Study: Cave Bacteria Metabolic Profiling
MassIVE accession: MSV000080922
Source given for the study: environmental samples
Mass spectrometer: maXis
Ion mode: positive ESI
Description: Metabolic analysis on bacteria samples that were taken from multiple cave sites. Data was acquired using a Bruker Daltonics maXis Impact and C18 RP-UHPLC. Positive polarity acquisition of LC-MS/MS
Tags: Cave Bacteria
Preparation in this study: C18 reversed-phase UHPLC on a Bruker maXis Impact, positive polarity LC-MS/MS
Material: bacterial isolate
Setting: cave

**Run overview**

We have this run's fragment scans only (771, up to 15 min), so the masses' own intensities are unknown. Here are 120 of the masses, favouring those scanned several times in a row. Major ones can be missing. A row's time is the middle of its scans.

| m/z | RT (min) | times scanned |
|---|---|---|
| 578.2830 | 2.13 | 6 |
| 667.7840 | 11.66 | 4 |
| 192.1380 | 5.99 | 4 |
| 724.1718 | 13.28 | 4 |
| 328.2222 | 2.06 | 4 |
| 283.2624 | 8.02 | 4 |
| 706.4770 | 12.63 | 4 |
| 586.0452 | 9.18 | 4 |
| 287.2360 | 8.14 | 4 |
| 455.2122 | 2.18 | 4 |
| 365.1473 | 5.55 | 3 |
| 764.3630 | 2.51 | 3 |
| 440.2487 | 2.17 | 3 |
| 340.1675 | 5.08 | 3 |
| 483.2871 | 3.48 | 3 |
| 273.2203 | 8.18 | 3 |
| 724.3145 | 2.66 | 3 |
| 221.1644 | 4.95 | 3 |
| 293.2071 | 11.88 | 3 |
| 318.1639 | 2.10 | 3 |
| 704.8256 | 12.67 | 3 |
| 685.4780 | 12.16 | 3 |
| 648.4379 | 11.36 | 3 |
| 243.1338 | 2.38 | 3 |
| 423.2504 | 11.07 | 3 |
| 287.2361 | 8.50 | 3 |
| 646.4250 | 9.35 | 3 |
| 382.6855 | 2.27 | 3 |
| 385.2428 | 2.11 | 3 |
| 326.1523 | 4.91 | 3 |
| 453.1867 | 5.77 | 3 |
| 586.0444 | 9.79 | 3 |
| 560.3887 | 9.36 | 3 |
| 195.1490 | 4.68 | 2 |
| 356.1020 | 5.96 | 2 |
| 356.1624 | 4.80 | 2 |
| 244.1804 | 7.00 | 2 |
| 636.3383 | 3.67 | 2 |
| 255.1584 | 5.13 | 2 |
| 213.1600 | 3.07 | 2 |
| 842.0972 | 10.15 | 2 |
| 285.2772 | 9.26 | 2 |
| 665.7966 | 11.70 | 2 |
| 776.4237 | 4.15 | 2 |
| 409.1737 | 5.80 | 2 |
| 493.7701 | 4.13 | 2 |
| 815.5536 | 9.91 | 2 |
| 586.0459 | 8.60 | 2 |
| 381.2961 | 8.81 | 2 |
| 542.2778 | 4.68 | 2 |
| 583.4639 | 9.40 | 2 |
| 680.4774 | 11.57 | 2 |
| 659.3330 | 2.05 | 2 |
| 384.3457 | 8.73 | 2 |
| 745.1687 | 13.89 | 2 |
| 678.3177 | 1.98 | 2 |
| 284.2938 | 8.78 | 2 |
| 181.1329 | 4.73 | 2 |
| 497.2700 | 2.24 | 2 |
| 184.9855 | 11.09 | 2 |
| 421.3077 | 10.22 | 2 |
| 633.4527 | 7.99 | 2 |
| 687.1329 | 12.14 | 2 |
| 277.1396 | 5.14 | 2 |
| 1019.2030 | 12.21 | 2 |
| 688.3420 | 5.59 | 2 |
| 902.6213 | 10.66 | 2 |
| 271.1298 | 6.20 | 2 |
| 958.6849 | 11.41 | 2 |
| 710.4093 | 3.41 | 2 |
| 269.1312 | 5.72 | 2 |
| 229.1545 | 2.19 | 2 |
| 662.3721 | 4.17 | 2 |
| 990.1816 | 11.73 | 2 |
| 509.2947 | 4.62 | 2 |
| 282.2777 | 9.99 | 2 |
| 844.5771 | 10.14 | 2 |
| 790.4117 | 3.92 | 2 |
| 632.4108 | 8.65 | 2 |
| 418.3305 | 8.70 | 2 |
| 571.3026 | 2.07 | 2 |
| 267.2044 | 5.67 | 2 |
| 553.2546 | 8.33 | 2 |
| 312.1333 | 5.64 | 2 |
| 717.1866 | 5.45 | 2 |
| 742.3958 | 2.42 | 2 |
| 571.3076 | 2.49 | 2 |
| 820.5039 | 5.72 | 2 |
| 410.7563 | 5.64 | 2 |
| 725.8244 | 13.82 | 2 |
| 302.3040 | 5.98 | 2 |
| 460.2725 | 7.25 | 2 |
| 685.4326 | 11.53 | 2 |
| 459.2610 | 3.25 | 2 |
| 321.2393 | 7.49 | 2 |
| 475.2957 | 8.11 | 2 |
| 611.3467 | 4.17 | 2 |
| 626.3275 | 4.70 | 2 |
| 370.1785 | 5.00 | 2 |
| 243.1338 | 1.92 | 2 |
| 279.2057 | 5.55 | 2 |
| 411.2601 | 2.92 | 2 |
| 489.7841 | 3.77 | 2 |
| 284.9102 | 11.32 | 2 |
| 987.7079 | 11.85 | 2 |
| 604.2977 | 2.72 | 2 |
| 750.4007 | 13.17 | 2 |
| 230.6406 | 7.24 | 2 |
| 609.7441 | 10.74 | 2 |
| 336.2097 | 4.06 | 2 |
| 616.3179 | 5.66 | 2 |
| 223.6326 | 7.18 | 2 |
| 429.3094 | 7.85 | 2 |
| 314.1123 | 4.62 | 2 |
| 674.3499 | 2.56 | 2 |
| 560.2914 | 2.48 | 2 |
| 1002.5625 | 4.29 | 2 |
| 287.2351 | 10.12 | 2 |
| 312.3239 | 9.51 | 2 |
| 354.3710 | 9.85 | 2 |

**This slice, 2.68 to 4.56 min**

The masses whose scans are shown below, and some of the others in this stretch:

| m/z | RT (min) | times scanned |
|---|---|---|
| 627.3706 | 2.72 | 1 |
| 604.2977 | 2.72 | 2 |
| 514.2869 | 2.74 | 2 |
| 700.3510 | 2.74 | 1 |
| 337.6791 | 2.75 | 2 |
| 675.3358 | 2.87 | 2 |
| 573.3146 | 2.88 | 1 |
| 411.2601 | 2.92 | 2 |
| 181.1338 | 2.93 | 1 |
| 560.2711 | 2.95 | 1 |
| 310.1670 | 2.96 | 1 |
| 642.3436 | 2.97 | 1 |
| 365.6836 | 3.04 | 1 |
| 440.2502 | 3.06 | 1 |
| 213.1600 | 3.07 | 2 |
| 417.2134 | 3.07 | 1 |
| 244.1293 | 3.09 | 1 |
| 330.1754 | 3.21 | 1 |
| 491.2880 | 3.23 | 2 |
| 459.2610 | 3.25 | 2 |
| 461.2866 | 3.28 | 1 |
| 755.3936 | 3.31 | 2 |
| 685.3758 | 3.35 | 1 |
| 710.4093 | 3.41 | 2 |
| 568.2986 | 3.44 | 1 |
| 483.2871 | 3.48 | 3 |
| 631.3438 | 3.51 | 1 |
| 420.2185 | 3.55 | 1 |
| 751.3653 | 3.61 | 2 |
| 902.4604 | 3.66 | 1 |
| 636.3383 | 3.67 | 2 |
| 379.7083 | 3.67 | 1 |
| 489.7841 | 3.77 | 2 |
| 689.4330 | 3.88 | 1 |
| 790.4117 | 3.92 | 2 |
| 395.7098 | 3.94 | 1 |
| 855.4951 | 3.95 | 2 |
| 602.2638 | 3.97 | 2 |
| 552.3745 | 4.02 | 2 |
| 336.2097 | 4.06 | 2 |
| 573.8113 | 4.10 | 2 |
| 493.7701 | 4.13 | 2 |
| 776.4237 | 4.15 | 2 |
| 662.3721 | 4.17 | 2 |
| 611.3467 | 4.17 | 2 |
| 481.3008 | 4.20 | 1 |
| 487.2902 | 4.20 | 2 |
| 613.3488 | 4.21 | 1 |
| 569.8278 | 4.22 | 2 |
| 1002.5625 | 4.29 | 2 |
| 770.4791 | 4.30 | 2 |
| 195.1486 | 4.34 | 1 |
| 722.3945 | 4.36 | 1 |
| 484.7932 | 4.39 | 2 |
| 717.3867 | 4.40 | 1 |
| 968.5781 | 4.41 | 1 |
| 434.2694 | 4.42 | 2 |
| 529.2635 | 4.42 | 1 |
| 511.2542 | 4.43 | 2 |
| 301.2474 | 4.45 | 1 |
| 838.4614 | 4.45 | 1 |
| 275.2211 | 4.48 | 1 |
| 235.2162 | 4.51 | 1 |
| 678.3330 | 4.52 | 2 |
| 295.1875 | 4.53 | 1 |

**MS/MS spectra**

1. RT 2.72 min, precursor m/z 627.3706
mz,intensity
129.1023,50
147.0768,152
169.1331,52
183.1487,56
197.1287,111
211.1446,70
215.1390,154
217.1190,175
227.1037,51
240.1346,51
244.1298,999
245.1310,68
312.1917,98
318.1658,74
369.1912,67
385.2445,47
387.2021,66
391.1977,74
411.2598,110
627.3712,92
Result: Tentatively CCC(C)C(NC(=O)C1CCCN1C(=O)C(N)C(C)C)C(=O)NC(C(=O)N1CCCC1C(=O)NC(C(=O)O)C(C)O)C(C)O or a related isomer (C29H50N6O9, [M+H]+). (p = 0.51).
Fragment ions: 627.3712 = C29H51N6O9+ (precursor); 244.1298 = C10H18N3O4+; 240.1346 = C11H18N3O3+; 215.1390 = C10H19N2O3+; 211.1446 = C11H19N2O2+; 197.1287 = C10H17N2O2+; 183.1487 = C10H19N2O+; 169.1331 = C9H17N2O+; 147.0768 = C5H11N2O3+; 129.1023 = C6H13N2O+
Candidates for C29H50N6O9 [M+H]+, with the chance of each: CCC(C)C(NC(=O)C1CCCN1C(=O)C(N)C(C)C)C(=O)NC(C(=O)N1CCCC1C(=O)NC(C(=O)O)C(C)O)C(C)O: 0.20; other: 0.80

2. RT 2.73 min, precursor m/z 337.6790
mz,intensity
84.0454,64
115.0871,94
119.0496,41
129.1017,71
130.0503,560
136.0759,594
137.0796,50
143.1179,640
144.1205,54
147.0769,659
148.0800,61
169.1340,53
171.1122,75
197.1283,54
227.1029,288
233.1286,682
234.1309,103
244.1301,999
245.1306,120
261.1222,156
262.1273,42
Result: By mass alone: 115.0871 C5H11N2O+, 84.0454 C4H6NO+.

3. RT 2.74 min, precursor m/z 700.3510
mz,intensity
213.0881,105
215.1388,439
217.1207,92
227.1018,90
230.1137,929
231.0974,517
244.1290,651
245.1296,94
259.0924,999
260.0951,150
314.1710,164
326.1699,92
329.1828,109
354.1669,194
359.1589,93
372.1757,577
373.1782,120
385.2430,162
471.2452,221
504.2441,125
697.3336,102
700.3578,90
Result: Ion C30H50N7O12+, likely [M+H]+ of C30H49N7O12; structure open. (p = 0.75).
Fragment ions: 700.3578 = C30H50N7O12+ (precursor); 215.1388 = C10H19N2O3+
Candidates for C30H49N7O12 [M+H]+, with the chance of each: CCC(C)C(NC(=O)C(CCC(=O)O)NC(=O)C(N)CCC(=O)O)C(=O)NC(C(=O)N1CCCC1C(=O)NC(CC(N)=O)C(=O)O)C(C)C: 0.38; CC(NC(=O)CN)C(=O)NC(CCC(=O)O)C(=O)NC(CCC(=O)O)C(=O)N1CCCC1C(=O)NC(C(=O)NC(C(=O)O)C(C)C)C(C)C: 0.04; other: 0.58

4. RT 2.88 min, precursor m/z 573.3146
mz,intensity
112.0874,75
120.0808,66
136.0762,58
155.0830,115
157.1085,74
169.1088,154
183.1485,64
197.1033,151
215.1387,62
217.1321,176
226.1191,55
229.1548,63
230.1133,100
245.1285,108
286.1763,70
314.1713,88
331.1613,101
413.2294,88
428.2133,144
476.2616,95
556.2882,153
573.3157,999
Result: Tentatively NC(N)=NCCCC(N)C(=O)NCC(=O)N1CCCC1C(=O)NC(Cc1ccccc1)C(=O)N1CCCC1C(=O)O or a related isomer (C27H40N8O6, [M+H]+). (p = 0.50). Class: Polypeptides.
Fragment ions: 573.3157 = C27H41N8O6+ (precursor); 556.2882 = C27H38N7O6+ (loss of NH3); 476.2616 = C22H34N7O5+ (loss of C5H7NO); 226.1191 = C10H16N3O3+; 183.1485 = C10H19N2O+; 169.1088 = C7H13N4O+; 157.1085 = C6H13N4O+; 155.0830 = C7H11N2O2+; 136.0762 = C8H10NO+; 120.0808 = C8H10N+; 112.0874 = C5H10N3+
Candidates for C27H40N8O6 [M+H]+, with the chance of each: NC(N)=NCCCC(N)C(=O)NCC(=O)N1CCCC1C(=O)NC(Cc1ccccc1)C(=O)N1CCCC1C(=O)O: 0.10; other: 0.90

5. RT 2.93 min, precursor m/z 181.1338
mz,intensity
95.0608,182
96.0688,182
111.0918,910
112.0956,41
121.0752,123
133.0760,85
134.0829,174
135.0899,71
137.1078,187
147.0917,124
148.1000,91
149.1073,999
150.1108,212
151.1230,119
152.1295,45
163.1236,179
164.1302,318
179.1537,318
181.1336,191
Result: Ion C10H17N2O+, likely [M+H]+ of C10H16N2O; structure open. (p = 0.83).
Fragment ions: 181.1336 = C10H17N2O+ (precursor); 163.1236 = C10H15N2+ (loss of H2O); 151.1230 = C9H15N2+ (loss of CH2O); 149.1073 = C9H13N2+ (loss of CH4O); 147.0917 = C9H11N2+; 137.1078 = C8H13N2+ (loss of C2H4O); 135.0899 = C8H11N2+ (loss of C2H6O); 133.0760 = C8H9N2+; 121.0752 = C7H9N2+ (loss of C3H8O); 111.0918 = C6H11N2+ (loss of C4H6O); 95.0608 = C5H7N2+ (loss of C5H10O)

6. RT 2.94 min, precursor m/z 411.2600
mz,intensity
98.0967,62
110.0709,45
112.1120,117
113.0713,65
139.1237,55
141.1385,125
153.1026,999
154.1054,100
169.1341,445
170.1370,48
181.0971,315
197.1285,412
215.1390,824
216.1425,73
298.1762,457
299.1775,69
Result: Ion C20H35N4O5+, likely [M+H]+ of C20H34N4O5; structure open. (p = 0.87).
Fragment ions: 298.1762 = C14H24N3O4+; 215.1390 = C10H19N2O3+; 197.1285 = C10H17N2O2+; 181.0971 = C9H13N2O2+; 169.1341 = C9H17N2O+; 153.1026 = C8H13N2O+; 141.1385 = C8H17N2+; 139.1237 = C8H15N2+; 113.0713 = C5H9N2O+; 112.1120 = C7H14N+; 110.0709 = C5H8N3+; 98.0967 = C6H12N+

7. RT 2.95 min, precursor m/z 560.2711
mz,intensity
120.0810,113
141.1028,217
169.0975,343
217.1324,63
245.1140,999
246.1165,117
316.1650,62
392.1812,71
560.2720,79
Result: Likely CC(N)C(=O)N1CCCC1C(=O)NC(Cc1ccccc1)C(=O)N1CCCC1C(=O)NC(CCC(=O)O)C(=O)O or a close isomer (C27H37N5O8, [M+H]+). (p = 0.78). Class: Polypeptides.
Fragment ions: 560.2720 = C27H38N5O8+ (precursor); 245.1140 = C10H17N2O5+; 169.0975 = C8H13N2O2+; 141.1028 = C7H13N2O+; 120.0810 = C8H10N+

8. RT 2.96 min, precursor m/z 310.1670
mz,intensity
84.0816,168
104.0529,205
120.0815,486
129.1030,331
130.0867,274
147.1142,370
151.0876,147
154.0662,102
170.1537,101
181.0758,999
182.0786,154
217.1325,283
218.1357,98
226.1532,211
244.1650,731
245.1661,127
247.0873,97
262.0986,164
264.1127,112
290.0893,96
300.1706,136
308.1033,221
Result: By mass alone: 84.0816 C5H10N+. Often a marker: 84.0816 (lysine or pipecolate immonium); isomers are possible.

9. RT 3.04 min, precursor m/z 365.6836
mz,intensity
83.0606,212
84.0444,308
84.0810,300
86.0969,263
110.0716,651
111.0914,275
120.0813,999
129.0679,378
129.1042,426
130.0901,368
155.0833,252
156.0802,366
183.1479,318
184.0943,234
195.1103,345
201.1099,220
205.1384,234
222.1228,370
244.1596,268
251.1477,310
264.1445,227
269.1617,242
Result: By mass alone: 129.1042 C6H13N2O+, 86.0969 C5H12N+, 84.0810 C5H10N+. Often a marker: 86.0969 (leucine or isoleucine immonium), 84.0810 (lysine or pipecolate immonium); isomers are possible.

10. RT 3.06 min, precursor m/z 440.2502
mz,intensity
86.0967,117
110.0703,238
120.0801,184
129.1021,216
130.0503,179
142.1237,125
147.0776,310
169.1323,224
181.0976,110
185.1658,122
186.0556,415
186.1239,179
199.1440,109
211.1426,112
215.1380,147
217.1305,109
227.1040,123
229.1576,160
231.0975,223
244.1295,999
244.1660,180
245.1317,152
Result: Ion C20H34N5O6+, likely [M+H]+ of C20H33N5O6; structure open. (p = 0.75).
Fragment ions: 244.1660 = C11H22N3O3+; 244.1295 = C10H18N3O4+; 231.0975 = C9H15N2O5+; 229.1576 = C16H21O+; 227.1040 = C10H15N2O4+; 217.1305 = C8H17N4O3+; 215.1380 = C10H19N2O3+; 199.1440 = C10H19N2O2+; 186.1239 = C8H16N3O2+; 186.0556 = C11H8NO2+; 185.1658 = C10H21N2O+; 181.0976 = C9H13N2O2+; 147.0776 = C5H11N2O3+; 142.1237 = C8H16NO+; 130.0503 = C5H8NO3+; 129.1021 = C6H13N2O+; 120.0801 = C8H10N+; 110.0703 = C5H8N3+; 86.0967 = C5H12N+

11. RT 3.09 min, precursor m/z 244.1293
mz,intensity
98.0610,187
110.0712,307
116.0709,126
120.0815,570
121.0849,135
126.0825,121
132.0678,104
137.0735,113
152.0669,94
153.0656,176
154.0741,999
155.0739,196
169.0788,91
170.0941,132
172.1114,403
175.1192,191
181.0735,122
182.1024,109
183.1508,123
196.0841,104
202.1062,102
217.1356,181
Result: Candidate ion formulas, none certain: C10H18N3O4+ 0.19. Mass differences fit C3H9NO2 to 153.0656. By mass alone: 116.0709 C5H10NO2+.

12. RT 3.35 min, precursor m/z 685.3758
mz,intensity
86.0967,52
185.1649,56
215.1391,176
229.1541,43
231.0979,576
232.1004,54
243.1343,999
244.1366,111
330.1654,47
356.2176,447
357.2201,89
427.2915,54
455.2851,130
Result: Ion C31H53N6O11+, likely [M+H]+ of C31H52N6O11; structure open. (p = 0.82). Class: Carboxylic acids and derivatives.
Fragment ions: 229.1541 = C11H21N2O3+; 215.1391 = C10H19N2O3+; 185.1649 = C10H21N2O+; 86.0967 = C5H12N+

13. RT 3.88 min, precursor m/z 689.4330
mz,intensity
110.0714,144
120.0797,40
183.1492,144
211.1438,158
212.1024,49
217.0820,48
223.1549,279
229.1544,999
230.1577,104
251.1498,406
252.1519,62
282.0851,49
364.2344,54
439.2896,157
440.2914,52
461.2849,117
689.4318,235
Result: Tentatively CC(C)CC(NC(=O)C1CCCN1C(=O)C(CC(C)C)NC(=O)C1CCCN1C(=O)C(CC(C)C)NC(=O)C(N)Cc1cnc[nH]1)C(=O)O or a related isomer (C34H56N8O7, [M+H]+). (p = 0.51).
Fragment ions: 689.4318 = C34H57N8O7+ (precursor); 212.1024 = C9H14N3O3+; 183.1492 = C10H19N2O+; 120.0797 = C8H10N+; 110.0714 = C5H8N3+
Candidates for C34H56N8O7 [M+H]+, with the chance of each: CC(C)CC(NC(=O)C1CCCN1C(=O)C(CC(C)C)NC(=O)C1CCCN1C(=O)C(CC(C)C)NC(=O)C(N)Cc1cnc[nH]1)C(=O)O: 0.31; CC(C)CC(N)C(=O)NC(Cc1cnc[nH]1)C(=O)NC(CC(C)C)C(=O)N1CCCC1C(=O)NC(CC(C)C)C(=O)N1CCCC1C(=O)O: 0.04; other: 0.65

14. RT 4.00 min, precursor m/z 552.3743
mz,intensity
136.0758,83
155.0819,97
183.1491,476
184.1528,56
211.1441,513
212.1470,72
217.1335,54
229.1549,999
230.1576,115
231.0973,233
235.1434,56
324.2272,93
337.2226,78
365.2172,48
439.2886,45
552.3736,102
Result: Ion C28H50N5O6+, likely [M+H]+ of C28H49N5O6; structure open. (p = 0.90).
Fragment ions: 552.3736 = C28H50N5O6+ (precursor); 439.2886 = C22H39N4O5+; 365.2172 = C18H29N4O4+; 337.2226 = C17H29N4O3+; 235.1434 = C13H19N2O2+; 231.0973 = C9H15N2O5+; 229.1549 = C11H21N2O3+; 217.1335 = C13H17N2O+; 211.1441 = C11H19N2O2+; 183.1491 = C10H19N2O+; 155.0819 = C7H11N2O2+; 136.0758 = C8H10NO+
Candidates for C28H49N5O6 [M+H]+, with the chance of each: CC(C)CC(N)C(=O)N1CCCC1C(=O)NC(CC(C)C)C(=O)N1CCCC1C(=O)NC(CC(C)C)C(=O)O: 0.11; CCC(C)C(N)C(=O)N1CCCC1C(=O)NC(C(=O)N1CCCC1C(=O)NC(C(=O)O)C(C)CC)C(C)CC (in silico): 0.04; other: 0.85

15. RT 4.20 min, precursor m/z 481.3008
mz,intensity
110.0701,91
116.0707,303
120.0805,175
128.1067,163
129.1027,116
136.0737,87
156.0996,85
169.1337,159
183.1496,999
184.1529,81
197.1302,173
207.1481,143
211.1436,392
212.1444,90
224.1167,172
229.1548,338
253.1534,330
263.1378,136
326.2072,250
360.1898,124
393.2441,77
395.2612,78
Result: Ion C24H41N4O6+, likely [M+H]+ of C24H40N4O6; structure open. (p = 0.94). Class: Polypeptides.
Fragment ions: 395.2612 = C20H35N4O4+ (loss of C4H6O2); 326.2072 = C16H28N3O4+; 229.1548 = C11H21N2O3+; 224.1167 = C14H14N3+; 211.1436 = C11H19N2O2+; 207.1481 = C12H19N2O+; 197.1302 = C10H17N2O2+; 183.1496 = C10H19N2O+; 169.1337 = C9H17N2O+; 129.1027 = C6H13N2O+; 128.1067 = C7H14NO+; 120.0805 = C8H10N+; 116.0707 = C5H10NO2+; 110.0701 = C5H8N3+

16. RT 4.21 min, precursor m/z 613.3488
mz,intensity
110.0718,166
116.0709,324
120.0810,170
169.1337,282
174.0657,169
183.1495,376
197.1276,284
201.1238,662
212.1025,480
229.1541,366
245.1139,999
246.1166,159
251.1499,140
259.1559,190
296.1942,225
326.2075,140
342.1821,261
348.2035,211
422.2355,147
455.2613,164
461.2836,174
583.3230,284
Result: By mass alone: 116.0709 C5H10NO2+.

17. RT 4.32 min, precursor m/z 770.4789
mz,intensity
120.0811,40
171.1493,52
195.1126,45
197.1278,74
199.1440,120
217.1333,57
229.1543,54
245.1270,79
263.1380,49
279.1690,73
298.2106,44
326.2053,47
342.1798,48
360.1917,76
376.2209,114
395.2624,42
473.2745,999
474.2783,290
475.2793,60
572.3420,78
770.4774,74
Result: Ion C40H64N7O8+, likely [M+H]+ of C40H63N7O8; structure open. (p = 0.95). Class: Polypeptides.
Fragment ions: 770.4774 = C40H64N7O8+ (precursor); 229.1543 = C11H21N2O3+; 217.1333 = C13H17N2O+; 199.1440 = C10H19N2O2+; 197.1278 = C10H17N2O2+; 195.1126 = C10H15N2O2+; 171.1493 = C9H19N2O+; 120.0811 = C8H10N+
Candidates for C40H63N7O8 [M+H]+, with the chance of each: CC(C)CC(NC(=O)C(Cc1ccccc1)NC(=O)C1CCCN1C(=O)C1CCCN1C(=O)C(NC(=O)C(NC(=O)C(N)C(C)C)C(C)C)C(C)C)C(=O)O (in silico): 0.15; other: 0.85

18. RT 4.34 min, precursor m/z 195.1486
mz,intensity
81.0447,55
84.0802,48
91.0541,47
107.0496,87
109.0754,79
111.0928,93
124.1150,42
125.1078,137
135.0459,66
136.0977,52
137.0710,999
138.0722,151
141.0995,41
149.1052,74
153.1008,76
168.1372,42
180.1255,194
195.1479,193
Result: Composition C11H19N2O+; not identified further. (p = 0.92).
Fragment ions: 195.1479 = C11H19N2O+ (precursor); 168.1372 = C10H18NO+ (loss of HCN); 153.1008 = C8H13N2O+ (loss of C3H6); 137.0710 = C7H9N2O+ (loss of C4H10); 125.1078 = C7H13N2+ (loss of C4H6O); 111.0928 = C6H11N2+ (loss of C5H8O); 109.0754 = C6H9N2+ (loss of C5H10O); 107.0496 = C7H7O+ (loss of C4H12N2); 91.0541 = C7H7+; 84.0802 = C5H10N+; 81.0447 = C4H5N2+

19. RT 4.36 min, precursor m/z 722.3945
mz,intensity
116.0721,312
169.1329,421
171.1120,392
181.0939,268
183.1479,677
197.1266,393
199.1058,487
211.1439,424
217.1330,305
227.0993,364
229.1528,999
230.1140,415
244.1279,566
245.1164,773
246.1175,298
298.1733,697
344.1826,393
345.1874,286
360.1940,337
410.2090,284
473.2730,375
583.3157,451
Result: By mass alone: 116.0721 C5H10NO2+.

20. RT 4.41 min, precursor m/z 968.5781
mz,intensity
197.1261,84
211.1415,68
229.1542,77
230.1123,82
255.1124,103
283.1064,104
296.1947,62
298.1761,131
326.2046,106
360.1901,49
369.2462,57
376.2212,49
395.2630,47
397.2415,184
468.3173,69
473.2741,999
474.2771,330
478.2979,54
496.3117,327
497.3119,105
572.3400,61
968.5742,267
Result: Ion C49H78N9O11+, likely [M+H]+ of C49H77N9O11; structure open. (p = 0.89). Class: Polypeptides.
Candidates for C49H77N9O11 [M+H]+, with the chance of each: CC(C)CC(NC(=O)C(Cc1ccccc1)NC(=O)C1CCCN1C(=O)C1CCCN1C(=O)C(NC(=O)C(NC(=O)C(NC(=O)C1CCCN1C(=O)C(N)C(C)O)C(C)C)C(C)C)C(C)C)C(=O)O: 0.38; other: 0.62

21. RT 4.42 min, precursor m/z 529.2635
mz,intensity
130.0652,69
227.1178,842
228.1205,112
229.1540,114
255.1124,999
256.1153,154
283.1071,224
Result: Composition C27H37N4O7+; not identified further. This ion alone may not settle the call. (p = 0.91).
Fragment ions: 255.1124 = C15H15N2O2+; 229.1540 = C11H21N2O3+; 227.1178 = C14H15N2O+; 130.0652 = C9H8N+

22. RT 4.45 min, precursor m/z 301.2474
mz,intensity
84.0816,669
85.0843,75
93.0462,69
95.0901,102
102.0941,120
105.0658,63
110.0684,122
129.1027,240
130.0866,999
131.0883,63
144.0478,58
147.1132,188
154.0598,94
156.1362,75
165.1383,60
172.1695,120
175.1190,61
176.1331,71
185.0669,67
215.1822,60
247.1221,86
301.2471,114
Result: Likely Lys-C10:0, CCCCCCCCCC(=O)NC(CCCCN)C(=O)O or a close isomer (C16H32N2O3, [M+H]+). (p = 0.75). Class: Carboxylic acids and derivatives.
Fragment ions: 301.2471 = C16H33N2O3+ (precursor); 172.1695 = C10H22NO+; 165.1383 = C10H17N2+; 147.1132 = C6H15N2O2+; 130.0866 = C6H12NO2+; 129.1027 = C6H13N2O+; 105.0658 = C3H9N2O2+; 93.0462 = C5H5N2+; 84.0816 = C5H10N+
Candidates for C16H32N2O3 [M+H]+, with the chance of each: Lys-C10:0, CCCCCCCCCC(=O)NC(CCCCN)C(=O)O: 0.43; C10:0 N-Acyl Lysine, CCCCCCCCCC(=O)NCCCCC(N)C(=O)O: 0.06; other: 0.51

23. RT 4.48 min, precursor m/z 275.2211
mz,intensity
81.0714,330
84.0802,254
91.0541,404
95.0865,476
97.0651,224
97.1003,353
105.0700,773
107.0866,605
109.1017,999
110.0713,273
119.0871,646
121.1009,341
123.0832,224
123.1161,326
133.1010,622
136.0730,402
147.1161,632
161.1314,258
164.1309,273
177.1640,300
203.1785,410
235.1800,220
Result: Candidate ion formulas, none certain: C16H27N4+ 0.08. By mass alone: 97.1003 C7H13+, 84.0802 C5H10N+. Often a marker: 84.0802 (lysine or pipecolate immonium); isomers are possible.

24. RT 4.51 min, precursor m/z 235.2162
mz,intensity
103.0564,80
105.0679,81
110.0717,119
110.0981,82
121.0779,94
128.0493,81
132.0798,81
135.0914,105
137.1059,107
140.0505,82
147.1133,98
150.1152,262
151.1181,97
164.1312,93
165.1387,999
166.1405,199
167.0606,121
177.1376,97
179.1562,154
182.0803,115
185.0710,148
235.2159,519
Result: Candidate ion formulas, none certain: C15H27N2+ 0.35. By mass alone: 110.0981 C7H12N+.

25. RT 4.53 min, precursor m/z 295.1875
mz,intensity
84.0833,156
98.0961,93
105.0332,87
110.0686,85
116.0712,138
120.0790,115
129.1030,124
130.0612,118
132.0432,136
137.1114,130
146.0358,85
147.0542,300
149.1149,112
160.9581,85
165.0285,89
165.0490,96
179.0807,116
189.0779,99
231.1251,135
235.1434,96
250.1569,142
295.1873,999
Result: By mass alone: 116.0712 C5H10NO2+, 98.0961 C6H12N+.

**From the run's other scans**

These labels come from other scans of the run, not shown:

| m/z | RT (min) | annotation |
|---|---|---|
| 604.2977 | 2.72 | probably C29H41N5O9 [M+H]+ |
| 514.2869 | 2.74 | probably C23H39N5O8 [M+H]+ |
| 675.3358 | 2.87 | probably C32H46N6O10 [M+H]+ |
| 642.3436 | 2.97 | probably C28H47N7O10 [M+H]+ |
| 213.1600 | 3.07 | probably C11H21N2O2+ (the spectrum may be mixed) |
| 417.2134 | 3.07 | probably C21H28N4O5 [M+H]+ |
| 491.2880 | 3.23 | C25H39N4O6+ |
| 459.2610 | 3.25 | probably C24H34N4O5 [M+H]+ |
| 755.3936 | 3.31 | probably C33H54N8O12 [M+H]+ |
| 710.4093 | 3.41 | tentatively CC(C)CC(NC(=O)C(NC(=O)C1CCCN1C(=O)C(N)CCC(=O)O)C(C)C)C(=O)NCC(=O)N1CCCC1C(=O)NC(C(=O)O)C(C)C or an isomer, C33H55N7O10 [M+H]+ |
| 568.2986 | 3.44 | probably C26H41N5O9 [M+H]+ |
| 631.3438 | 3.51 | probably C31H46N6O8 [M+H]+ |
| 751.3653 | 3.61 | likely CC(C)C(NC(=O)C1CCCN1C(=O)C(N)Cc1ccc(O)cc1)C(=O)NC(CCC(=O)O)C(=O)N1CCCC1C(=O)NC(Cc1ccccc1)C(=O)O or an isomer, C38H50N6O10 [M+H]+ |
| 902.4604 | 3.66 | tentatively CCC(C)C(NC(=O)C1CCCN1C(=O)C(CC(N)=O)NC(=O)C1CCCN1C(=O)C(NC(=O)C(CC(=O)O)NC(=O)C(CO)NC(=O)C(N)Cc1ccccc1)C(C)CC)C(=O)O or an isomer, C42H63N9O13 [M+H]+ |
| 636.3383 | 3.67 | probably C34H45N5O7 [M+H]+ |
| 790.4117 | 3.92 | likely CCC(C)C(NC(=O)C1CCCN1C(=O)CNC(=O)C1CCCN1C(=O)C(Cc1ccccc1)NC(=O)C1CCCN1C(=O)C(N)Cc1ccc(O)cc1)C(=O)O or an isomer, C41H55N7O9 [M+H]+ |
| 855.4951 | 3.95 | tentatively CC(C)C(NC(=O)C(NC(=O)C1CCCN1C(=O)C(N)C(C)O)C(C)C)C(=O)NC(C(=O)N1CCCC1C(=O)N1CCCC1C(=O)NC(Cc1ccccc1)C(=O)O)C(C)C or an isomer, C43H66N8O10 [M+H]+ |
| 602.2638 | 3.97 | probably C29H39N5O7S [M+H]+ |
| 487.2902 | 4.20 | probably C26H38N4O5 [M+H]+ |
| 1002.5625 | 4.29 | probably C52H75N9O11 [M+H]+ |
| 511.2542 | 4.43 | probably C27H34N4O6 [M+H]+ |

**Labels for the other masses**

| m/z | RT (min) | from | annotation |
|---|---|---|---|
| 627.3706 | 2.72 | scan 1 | tentatively CCC(C)C(NC(=O)C1CCCN1C(=O)C(N)C(C)C)C(=O)NC(C(=O)N1CCCC1C(=O)NC(C(=O)O)C(C)O)C(C)O or an isomer, C29H50N6O9 [M+H]+ |
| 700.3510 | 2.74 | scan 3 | probably C30H49N7O12 [M+H]+ |
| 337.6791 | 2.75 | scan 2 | unknown |
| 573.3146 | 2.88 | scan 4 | tentatively NC(N)=NCCCC(N)C(=O)NCC(=O)N1CCCC1C(=O)NC(Cc1ccccc1)C(=O)N1CCCC1C(=O)O or an isomer, C27H40N8O6 [M+H]+ |
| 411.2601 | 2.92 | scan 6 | probably C20H34N4O5 [M+H]+ |
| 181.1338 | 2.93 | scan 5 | probably C10H16N2O [M+H]+ |
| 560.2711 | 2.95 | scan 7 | likely CC(N)C(=O)N1CCCC1C(=O)NC(Cc1ccccc1)C(=O)N1CCCC1C(=O)NC(CCC(=O)O)C(=O)O or an isomer, C27H37N5O8 [M+H]+ |
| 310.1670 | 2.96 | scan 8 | unknown |
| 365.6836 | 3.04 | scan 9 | unknown |
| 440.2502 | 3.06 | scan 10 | probably C20H33N5O6 [M+H]+ |
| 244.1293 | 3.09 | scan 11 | unknown |
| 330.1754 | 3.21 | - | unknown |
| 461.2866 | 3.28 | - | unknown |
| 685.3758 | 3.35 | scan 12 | probably C31H52N6O11 [M+H]+ |
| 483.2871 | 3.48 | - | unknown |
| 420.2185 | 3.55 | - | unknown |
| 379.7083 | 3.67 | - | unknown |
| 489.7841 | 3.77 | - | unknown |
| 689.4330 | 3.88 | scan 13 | tentatively CC(C)CC(NC(=O)C1CCCN1C(=O)C(CC(C)C)NC(=O)C1CCCN1C(=O)C(CC(C)C)NC(=O)C(N)Cc1cnc[nH]1)C(=O)O or an isomer, C34H56N8O7 [M+H]+ |
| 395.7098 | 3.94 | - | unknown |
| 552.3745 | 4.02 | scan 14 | probably C28H49N5O6 [M+H]+ |
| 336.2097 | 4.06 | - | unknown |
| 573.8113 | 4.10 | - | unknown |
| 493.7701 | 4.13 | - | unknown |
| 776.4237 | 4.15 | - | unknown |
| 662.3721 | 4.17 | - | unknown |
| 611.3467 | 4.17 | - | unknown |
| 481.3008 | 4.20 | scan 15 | probably C24H40N4O6 [M+H]+ |
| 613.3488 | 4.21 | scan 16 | unknown |
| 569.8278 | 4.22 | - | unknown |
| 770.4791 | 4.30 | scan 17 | probably C40H63N7O8 [M+H]+ |
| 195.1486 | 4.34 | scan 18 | C11H19N2O+ |
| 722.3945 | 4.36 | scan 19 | unknown |
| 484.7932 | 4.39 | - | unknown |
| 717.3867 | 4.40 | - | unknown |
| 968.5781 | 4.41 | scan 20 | probably C49H77N9O11 [M+H]+ |
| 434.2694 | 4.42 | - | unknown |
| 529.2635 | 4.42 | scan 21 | probably C27H37N4O7+ |
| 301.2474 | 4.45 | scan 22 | likely Lys-C10:0 or an isomer, C16H32N2O3 [M+H]+ |
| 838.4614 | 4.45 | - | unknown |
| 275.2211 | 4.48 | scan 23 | unknown |
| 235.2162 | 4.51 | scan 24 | unknown |
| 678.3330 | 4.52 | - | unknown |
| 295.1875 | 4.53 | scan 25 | unknown |